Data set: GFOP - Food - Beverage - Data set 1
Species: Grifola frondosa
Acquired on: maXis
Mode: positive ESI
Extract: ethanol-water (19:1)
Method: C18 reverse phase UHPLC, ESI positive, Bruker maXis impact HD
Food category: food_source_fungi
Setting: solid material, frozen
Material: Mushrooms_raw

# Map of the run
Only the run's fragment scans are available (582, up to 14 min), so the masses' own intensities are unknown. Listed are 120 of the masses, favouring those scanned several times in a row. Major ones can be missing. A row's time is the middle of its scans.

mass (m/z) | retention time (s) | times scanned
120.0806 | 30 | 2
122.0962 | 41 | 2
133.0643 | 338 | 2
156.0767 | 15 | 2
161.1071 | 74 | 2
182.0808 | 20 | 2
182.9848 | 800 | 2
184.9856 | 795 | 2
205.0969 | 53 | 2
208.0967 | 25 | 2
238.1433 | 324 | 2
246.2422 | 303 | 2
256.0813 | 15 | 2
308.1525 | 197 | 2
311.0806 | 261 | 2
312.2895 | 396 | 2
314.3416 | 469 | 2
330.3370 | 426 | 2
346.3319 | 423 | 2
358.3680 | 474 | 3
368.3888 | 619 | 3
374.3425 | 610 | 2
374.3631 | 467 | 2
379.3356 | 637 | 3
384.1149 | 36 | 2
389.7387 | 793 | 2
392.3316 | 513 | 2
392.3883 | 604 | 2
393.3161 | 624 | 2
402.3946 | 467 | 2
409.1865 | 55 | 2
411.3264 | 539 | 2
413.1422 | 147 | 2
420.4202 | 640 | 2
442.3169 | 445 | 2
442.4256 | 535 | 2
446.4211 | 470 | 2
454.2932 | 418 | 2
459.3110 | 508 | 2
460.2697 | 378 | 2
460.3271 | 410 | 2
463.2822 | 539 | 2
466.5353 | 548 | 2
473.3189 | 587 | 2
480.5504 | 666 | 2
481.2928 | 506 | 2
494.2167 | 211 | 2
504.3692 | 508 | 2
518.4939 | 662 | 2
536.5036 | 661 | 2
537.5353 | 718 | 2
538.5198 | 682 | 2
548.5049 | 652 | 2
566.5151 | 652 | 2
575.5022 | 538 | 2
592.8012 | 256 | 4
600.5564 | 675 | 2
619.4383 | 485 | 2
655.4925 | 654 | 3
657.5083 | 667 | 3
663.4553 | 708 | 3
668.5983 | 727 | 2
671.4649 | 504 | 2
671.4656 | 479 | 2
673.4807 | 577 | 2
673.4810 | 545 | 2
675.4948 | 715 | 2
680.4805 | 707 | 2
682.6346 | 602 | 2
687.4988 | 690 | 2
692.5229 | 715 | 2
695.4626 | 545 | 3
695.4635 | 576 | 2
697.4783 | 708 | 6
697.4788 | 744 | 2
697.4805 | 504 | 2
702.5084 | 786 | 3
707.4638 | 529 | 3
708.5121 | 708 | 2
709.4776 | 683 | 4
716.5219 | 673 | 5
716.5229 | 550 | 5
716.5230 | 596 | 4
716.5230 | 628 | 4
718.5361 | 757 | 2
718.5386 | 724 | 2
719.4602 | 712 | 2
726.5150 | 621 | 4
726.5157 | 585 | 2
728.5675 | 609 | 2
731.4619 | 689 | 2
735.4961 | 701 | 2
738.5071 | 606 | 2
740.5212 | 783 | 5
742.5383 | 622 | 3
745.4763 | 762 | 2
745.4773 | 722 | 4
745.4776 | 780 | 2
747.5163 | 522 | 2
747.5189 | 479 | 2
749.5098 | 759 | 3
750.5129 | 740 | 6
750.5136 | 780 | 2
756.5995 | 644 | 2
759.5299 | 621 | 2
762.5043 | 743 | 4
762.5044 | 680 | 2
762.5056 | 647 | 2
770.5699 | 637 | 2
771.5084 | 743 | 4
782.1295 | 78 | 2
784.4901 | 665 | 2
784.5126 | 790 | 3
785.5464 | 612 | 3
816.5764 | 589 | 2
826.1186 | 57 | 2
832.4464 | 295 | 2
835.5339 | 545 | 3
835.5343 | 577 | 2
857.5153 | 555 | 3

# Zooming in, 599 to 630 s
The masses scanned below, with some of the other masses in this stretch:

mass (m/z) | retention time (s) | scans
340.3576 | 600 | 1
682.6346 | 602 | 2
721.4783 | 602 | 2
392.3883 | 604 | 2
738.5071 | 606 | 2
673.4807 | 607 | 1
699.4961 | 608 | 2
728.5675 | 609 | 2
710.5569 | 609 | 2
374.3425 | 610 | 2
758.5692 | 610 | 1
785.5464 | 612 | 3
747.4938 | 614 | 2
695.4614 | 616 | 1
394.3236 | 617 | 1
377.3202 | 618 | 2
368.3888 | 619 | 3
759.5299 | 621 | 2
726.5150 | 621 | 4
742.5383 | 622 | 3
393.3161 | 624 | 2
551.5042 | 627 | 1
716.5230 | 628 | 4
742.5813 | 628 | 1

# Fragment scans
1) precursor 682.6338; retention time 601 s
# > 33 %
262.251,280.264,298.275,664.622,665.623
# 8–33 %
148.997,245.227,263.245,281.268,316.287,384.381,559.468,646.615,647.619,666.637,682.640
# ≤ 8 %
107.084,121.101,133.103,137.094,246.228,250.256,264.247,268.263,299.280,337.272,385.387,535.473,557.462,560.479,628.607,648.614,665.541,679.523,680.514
C42H84NO5+; most likely C42H83NO5 as [M+H]+. No structure assigned. Estimated probability 0.98.
Peak assignments:
  245.227: C18H29+
  262.251: C18H32N+
  280.264: C18H34NO+
  298.275: C18H36NO2+
  646.615: C42H80NO3+ loss of 2 H2O
  664.622: C42H82NO4+ loss of H2O
  682.640: precursor

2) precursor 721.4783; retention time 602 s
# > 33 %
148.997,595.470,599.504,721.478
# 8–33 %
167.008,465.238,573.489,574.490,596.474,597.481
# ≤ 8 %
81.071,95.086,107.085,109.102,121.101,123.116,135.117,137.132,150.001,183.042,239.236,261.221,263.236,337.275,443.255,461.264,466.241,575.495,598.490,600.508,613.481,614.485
C39H71NaO8P+; most likely C39H71O8P as [M+Na]+. No structure assigned. Estimated probability 0.98. Class: Glycerophospholipids.
Peak assignments:
  148.997: C2H7NaO4P+
  167.008: C2H9NaO5P+
  337.275: C21H37O3+
  465.238: C23H39NaO6P+
  597.481: C37H66NaO4+
  599.504: C37H68NaO4+
  721.478: precursor

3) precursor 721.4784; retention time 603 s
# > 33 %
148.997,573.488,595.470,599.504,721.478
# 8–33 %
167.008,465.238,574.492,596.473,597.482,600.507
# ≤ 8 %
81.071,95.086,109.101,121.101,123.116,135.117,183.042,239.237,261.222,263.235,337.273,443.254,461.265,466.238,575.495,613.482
C39H71NaO8P+; most likely C39H71O8P as [M+Na]+. No structure assigned. Estimated probability 0.98. Class: Glycerophospholipids.
Peak assignments:
  95.086: C7H11+
  148.997: C2H7NaO4P+
  167.008: C2H9NaO5P+
  263.235: C16H32NaO+
  337.273: C21H37O3+
  465.238: C23H39NaO6P+
  597.482: C37H66NaO4+
  599.504: C37H68NaO4+
  721.478: precursor

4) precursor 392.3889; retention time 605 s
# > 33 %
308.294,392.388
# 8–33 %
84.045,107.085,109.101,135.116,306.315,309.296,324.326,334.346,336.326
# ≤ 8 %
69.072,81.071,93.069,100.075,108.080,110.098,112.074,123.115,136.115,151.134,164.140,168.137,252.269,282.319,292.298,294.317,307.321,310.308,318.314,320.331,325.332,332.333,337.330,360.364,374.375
Best formula C26H49NO as [M+H]+; not identified further.
Peak assignments:
  84.045: C4H6NO+
  93.069: C7H9+
  100.075: C5H10NO+
  107.085: C8H11+
  108.080: C7H10N+
  109.101: C8H13+
  135.116: C10H15+
  168.137: C10H18NO+
  252.269: C17H34N+
  292.298: C20H38N+
  294.317: C20H40N+ loss of C6H10O
  306.315: C21H40N+ loss of C5H10O
  308.294: C20H38NO+ loss of C6H12
  318.314: C22H40N+ loss of C4H10O
  320.331: C22H42N+ loss of C4H8O
  324.326: C21H42NO+ loss of C5H8
  332.333: C23H42N+ loss of C3H8O
  334.346: C23H44N+ loss of C3H6O
  336.326: C22H42NO+ loss of C4H8
  360.364: C25H46N+ loss of CH4O
  392.388: precursor

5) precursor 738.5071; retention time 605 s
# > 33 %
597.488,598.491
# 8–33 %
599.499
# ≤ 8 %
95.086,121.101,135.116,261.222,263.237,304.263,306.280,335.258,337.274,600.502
PE 36:5, C41H72NO8P, [M+H]+; phosphatidylethanolamine by its class-specific fragments.
Peak assignments:
  263.237: C18H31O+
  597.488: C39H65O4+

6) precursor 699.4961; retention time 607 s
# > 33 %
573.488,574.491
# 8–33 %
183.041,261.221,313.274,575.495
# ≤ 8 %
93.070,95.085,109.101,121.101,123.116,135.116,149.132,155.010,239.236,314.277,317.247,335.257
[M+H]+ of C39H71O8P; a weak lead is CCC=CCC=CCC=CCCCCCCCC(=O)OC(COC(=O)CCCCCCCCCCCCCCC)COP(=O)(O)OCC or something close to it. Estimated probability 0.68.
Peak assignments:
  95.085: C7H11+
  109.101: C8H13+
  121.101: C9H13+
  135.116: C10H15+
  183.041: C5H12O5P+
  239.236: C16H31O+
  261.221: C18H29O+
  313.274: C19H37O3+
  335.257: C21H35O3+
  573.488: C37H65O4+

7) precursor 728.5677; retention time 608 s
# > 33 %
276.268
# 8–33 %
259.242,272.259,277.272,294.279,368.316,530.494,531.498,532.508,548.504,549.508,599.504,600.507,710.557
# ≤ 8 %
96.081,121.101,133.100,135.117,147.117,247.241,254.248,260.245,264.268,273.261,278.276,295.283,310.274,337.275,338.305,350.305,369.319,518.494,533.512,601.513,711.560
[M+H]+ of HexCer 35:2;O3, C41H77NO9. Estimated probability 0.95.
Peak assignments:
  259.242: C19H31+
  272.259: C16H34NO2+
  276.268: C19H34N+
  294.279: C19H36NO+
  338.305: C21H40NO2+
  350.305: C22H40NO2+
  368.316: C22H42NO3+
  530.494: C35H64NO2+
  532.508: C35H66NO2+
  548.504: C35H66NO3+
  599.504: C39H67O4+
  710.557: C41H76NO8+ loss of H2O

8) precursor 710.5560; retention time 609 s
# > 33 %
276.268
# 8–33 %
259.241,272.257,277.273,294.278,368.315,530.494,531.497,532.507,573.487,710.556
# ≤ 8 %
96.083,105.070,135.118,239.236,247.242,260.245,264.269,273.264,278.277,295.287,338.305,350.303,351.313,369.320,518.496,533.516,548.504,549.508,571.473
Elutes with scan 7, and together they fit one molecule, C41H77NO9, as [M+H]+ there and [M+H-H2O]+ here. That would make the ion C41H76NO8+.
Peak assignments:
  259.241: C19H31+
  272.257: C16H34NO2+
  276.268: C19H34N+
  294.278: C19H36NO+
  338.305: C21H40NO2+
  368.315: C22H42NO3+
  530.494: C35H64NO2+
  532.507: C35H66NO2+
  548.504: C35H66NO3+
  573.487: C37H65O4+
  710.556: precursor

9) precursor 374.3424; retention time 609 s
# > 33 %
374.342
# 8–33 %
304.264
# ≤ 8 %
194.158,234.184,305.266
Best ion formula, uncertain: C25H44NO+. Estimated probability 0.67.
Peak assignments:
  234.184: C15H24NO+
  304.264: C20H34NO+ loss of C5H10
  374.342: precursor

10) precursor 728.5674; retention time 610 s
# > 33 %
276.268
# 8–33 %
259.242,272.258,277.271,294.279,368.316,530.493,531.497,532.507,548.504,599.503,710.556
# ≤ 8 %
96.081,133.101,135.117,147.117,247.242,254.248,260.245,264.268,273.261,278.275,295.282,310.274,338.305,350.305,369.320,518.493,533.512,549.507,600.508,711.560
[M+H]+ of HexCer 35:2;O3, C41H77NO9. Estimated probability 0.96.
Peak assignments:
  247.242: C18H31+
  259.242: C19H31+
  272.258: C16H34NO2+
  276.268: C19H34N+
  294.279: C19H36NO+
  338.305: C21H40NO2+
  368.316: C22H42NO3+
  530.493: C35H64NO2+
  532.507: C35H66NO2+
  548.504: C35H66NO3+
  599.503: C39H67O4+
  710.556: C41H76NO8+ loss of H2O

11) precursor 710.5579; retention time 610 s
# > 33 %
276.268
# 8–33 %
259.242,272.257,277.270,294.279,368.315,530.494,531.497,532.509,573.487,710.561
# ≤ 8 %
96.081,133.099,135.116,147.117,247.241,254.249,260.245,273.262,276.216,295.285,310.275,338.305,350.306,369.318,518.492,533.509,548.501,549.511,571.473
Comes out with scan 7, and the two masses fit one molecule, C41H77NO9, as [M+H]+ there and [M+H-H2O]+ here. So this ion is probably C41H76NO8+.
Peak assignments:
  259.242: C19H31+
  272.257: C16H34NO2+
  276.268: C19H34N+
  294.279: C19H36NO+
  338.305: C21H40NO2+
  368.315: C22H42NO3+
  530.494: C35H64NO2+
  531.497: C32H67O5+
  532.509: C35H66NO2+
  548.501: C35H66NO3+
  573.487: C37H65O4+
  710.561: precursor

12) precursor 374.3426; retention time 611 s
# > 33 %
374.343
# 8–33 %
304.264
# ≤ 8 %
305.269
Best ion formula, uncertain: C25H44NO+. Estimated probability 0.67.
Peak assignments:
  304.264: C20H34NO+ loss of C5H10
  374.343: precursor

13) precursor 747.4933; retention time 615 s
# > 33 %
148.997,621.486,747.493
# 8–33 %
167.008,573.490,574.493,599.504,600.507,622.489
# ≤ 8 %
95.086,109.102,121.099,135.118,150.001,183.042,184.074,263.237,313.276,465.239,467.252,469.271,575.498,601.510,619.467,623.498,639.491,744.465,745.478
[M+Na]+ of C41H73O8P; a weak lead is CCCCCC=CCC=CCCCCCCCC(=O)OCC(COP(=O)(O)OCC)OC(=O)CCCCCCCC=CCC=CCCCCC or something close to it. Estimated probability 0.51. Class: Glycerophospholipids.
Peak assignments:
  148.997: C2H7NaO4P+
  167.008: C2H9NaO5P+
  467.252: C23H41NaO6P+
  573.490: C37H65O4+
  623.498: C39H68NaO4+
  747.493: precursor

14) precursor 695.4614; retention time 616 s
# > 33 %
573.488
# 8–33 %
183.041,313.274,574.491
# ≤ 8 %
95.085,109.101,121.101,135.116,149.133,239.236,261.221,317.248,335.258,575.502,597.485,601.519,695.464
C37H69NaO8P+; most likely C37H69O8P as [M+Na]+. No structure assigned. This scan alone may not settle the call. Estimated probability 0.87.
Peak assignments:
  121.101: C9H13+
  239.236: C16H31O+
  261.221: C18H29O+
  313.274: C19H37O3+
  573.488: C35H66NaO4+
  695.464: precursor

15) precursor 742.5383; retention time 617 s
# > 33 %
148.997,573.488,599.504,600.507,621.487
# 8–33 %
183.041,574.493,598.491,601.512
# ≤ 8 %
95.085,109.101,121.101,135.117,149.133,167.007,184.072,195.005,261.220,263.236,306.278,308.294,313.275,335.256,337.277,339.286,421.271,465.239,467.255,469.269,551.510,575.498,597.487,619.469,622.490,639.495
Composition C41H77NO8P+; not identified further. Estimated probability 0.91.
Peak assignments:
  109.101: C8H13+
  121.101: C9H13+
  183.041: C5H12O5P+
  261.220: C18H29O+
  263.236: C18H31O+
  313.275: C19H37O3+
  335.256: C21H35O3+
  573.488: C37H65O4+
  599.504: C39H67O4+
  619.469: C34H68O7P+
  621.487: C34H70O7P+

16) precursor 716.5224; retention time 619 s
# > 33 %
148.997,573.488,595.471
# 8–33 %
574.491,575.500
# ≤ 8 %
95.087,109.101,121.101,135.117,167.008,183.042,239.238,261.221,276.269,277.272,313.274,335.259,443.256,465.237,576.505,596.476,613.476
[M+NH4]+ of C39H71O8P; a weak lead is CCC=CCC=CCC=CCCCCCCCC(=O)OC(COC(=O)CCCCCCCCCCCCCCC)COP(=O)(O)OCC or something close to it. Estimated probability 0.66.
Peak assignments:
  239.238: C16H31O+
  261.221: C18H29O+
  276.269: C19H34N+
  313.274: C19H37O3+
  573.488: C37H65O4+
  575.500: C37H67O4+
  595.471: C32H68O7P+

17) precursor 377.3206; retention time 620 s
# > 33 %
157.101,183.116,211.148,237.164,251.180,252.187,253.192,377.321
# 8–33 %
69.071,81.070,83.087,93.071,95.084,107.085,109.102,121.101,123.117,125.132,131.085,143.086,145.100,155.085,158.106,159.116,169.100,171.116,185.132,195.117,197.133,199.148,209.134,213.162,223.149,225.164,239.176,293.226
Best ion formula, uncertain: C28H41+. Estimated probability 0.73.
Peak assignments:
  81.070: C6H9+
  93.071: C7H9+
  107.085: C8H11+
  109.102: C8H13+
  121.101: C9H13+
  123.117: C9H15+
  125.132: C9H17+
  131.085: C10H11+
  143.086: C11H11+
  155.085: C12H11+
  157.101: C12H13+
  159.116: C12H15+
  169.100: C13H13+
  171.116: C13H15+
  183.116: C14H15+
  185.132: C14H17+
  195.117: C15H15+
  197.133: C15H17+
  199.148: C15H19+
  211.148: C16H19+
  223.149: C17H19+
  225.164: C17H21+
  237.164: C18H21+
  251.180: C19H23+
  252.187: C19H24+•
  293.226: C22H29+ loss of C6H12
  377.321: precursor
Structure candidates, most likely first:
  CC(C)C(C)C=CC(C)C1CC=C2C3=C(CCC21C)C1(C)CCC(O)CC1=CC3 as [M+H-H2O]+, p=0.08
  CC(C)C(C)C=CC(C)C1CCC2C3=CC=C4C=CCCC4(C)C3=CCC21C as [M+H]+, p=0.07
  none of these, p=0.85

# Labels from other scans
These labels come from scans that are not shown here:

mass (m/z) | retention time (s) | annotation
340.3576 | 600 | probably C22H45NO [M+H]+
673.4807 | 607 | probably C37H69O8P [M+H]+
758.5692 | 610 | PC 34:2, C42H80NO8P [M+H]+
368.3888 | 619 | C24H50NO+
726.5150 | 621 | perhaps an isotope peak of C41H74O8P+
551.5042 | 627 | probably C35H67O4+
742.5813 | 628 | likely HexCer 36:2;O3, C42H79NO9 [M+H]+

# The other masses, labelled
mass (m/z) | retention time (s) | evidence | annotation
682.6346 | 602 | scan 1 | probably C42H83NO5 [M+H]+
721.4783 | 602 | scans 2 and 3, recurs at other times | probably C39H71O8P [M+Na]+ (perhaps background, or a peak's tail)
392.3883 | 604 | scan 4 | probably C26H49NO [M+H]+
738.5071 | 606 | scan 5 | PE 36:5, C41H72NO8P [M+H]+
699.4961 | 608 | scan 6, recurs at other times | tentatively CCC=CCC=CCC=CCCCCCCCC(=O)OC(COC(=O)CCCCCCCCCCCCCCC)COP(=O)(O)OCC or an isomer, C39H71O8P [M+H]+ (perhaps background, or a peak's tail)
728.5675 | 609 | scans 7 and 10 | HexCer 35:2;O3, C41H77NO9 [M+H]+
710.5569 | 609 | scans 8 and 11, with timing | probably [M+H-H2O]+ of the molecule that gives 728.5675 (HexCer 35:2;O3)
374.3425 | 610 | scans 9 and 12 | tentatively C25H44NO+
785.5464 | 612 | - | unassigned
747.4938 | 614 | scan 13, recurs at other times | tentatively CCCCCC=CCC=CCCCCCCCC(=O)OCC(COP(=O)(O)OCC)OC(=O)CCCCCCCC=CCC=CCCCCC or an isomer, C41H73O8P [M+Na]+ (perhaps background, or a peak's tail)
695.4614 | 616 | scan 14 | probably C37H69O8P [M+Na]+
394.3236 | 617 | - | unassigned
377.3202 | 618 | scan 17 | tentatively C28H41+
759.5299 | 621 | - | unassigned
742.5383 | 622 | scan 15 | C41H77NO8P+
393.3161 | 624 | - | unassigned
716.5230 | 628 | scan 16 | tentatively CCC=CCC=CCC=CCCCCCCCC(=O)OC(COC(=O)CCCCCCCCCCCCCCC)COP(=O)(O)OCC or an isomer, C39H71O8P [M+NH4]+

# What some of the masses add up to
- At 609 s, 2 masses probably come from one molecule, HexCer 35:2;O3 (C41H77NO9): 728.5675 [M+H]+ and 710.5569 [M+H-H2O]+.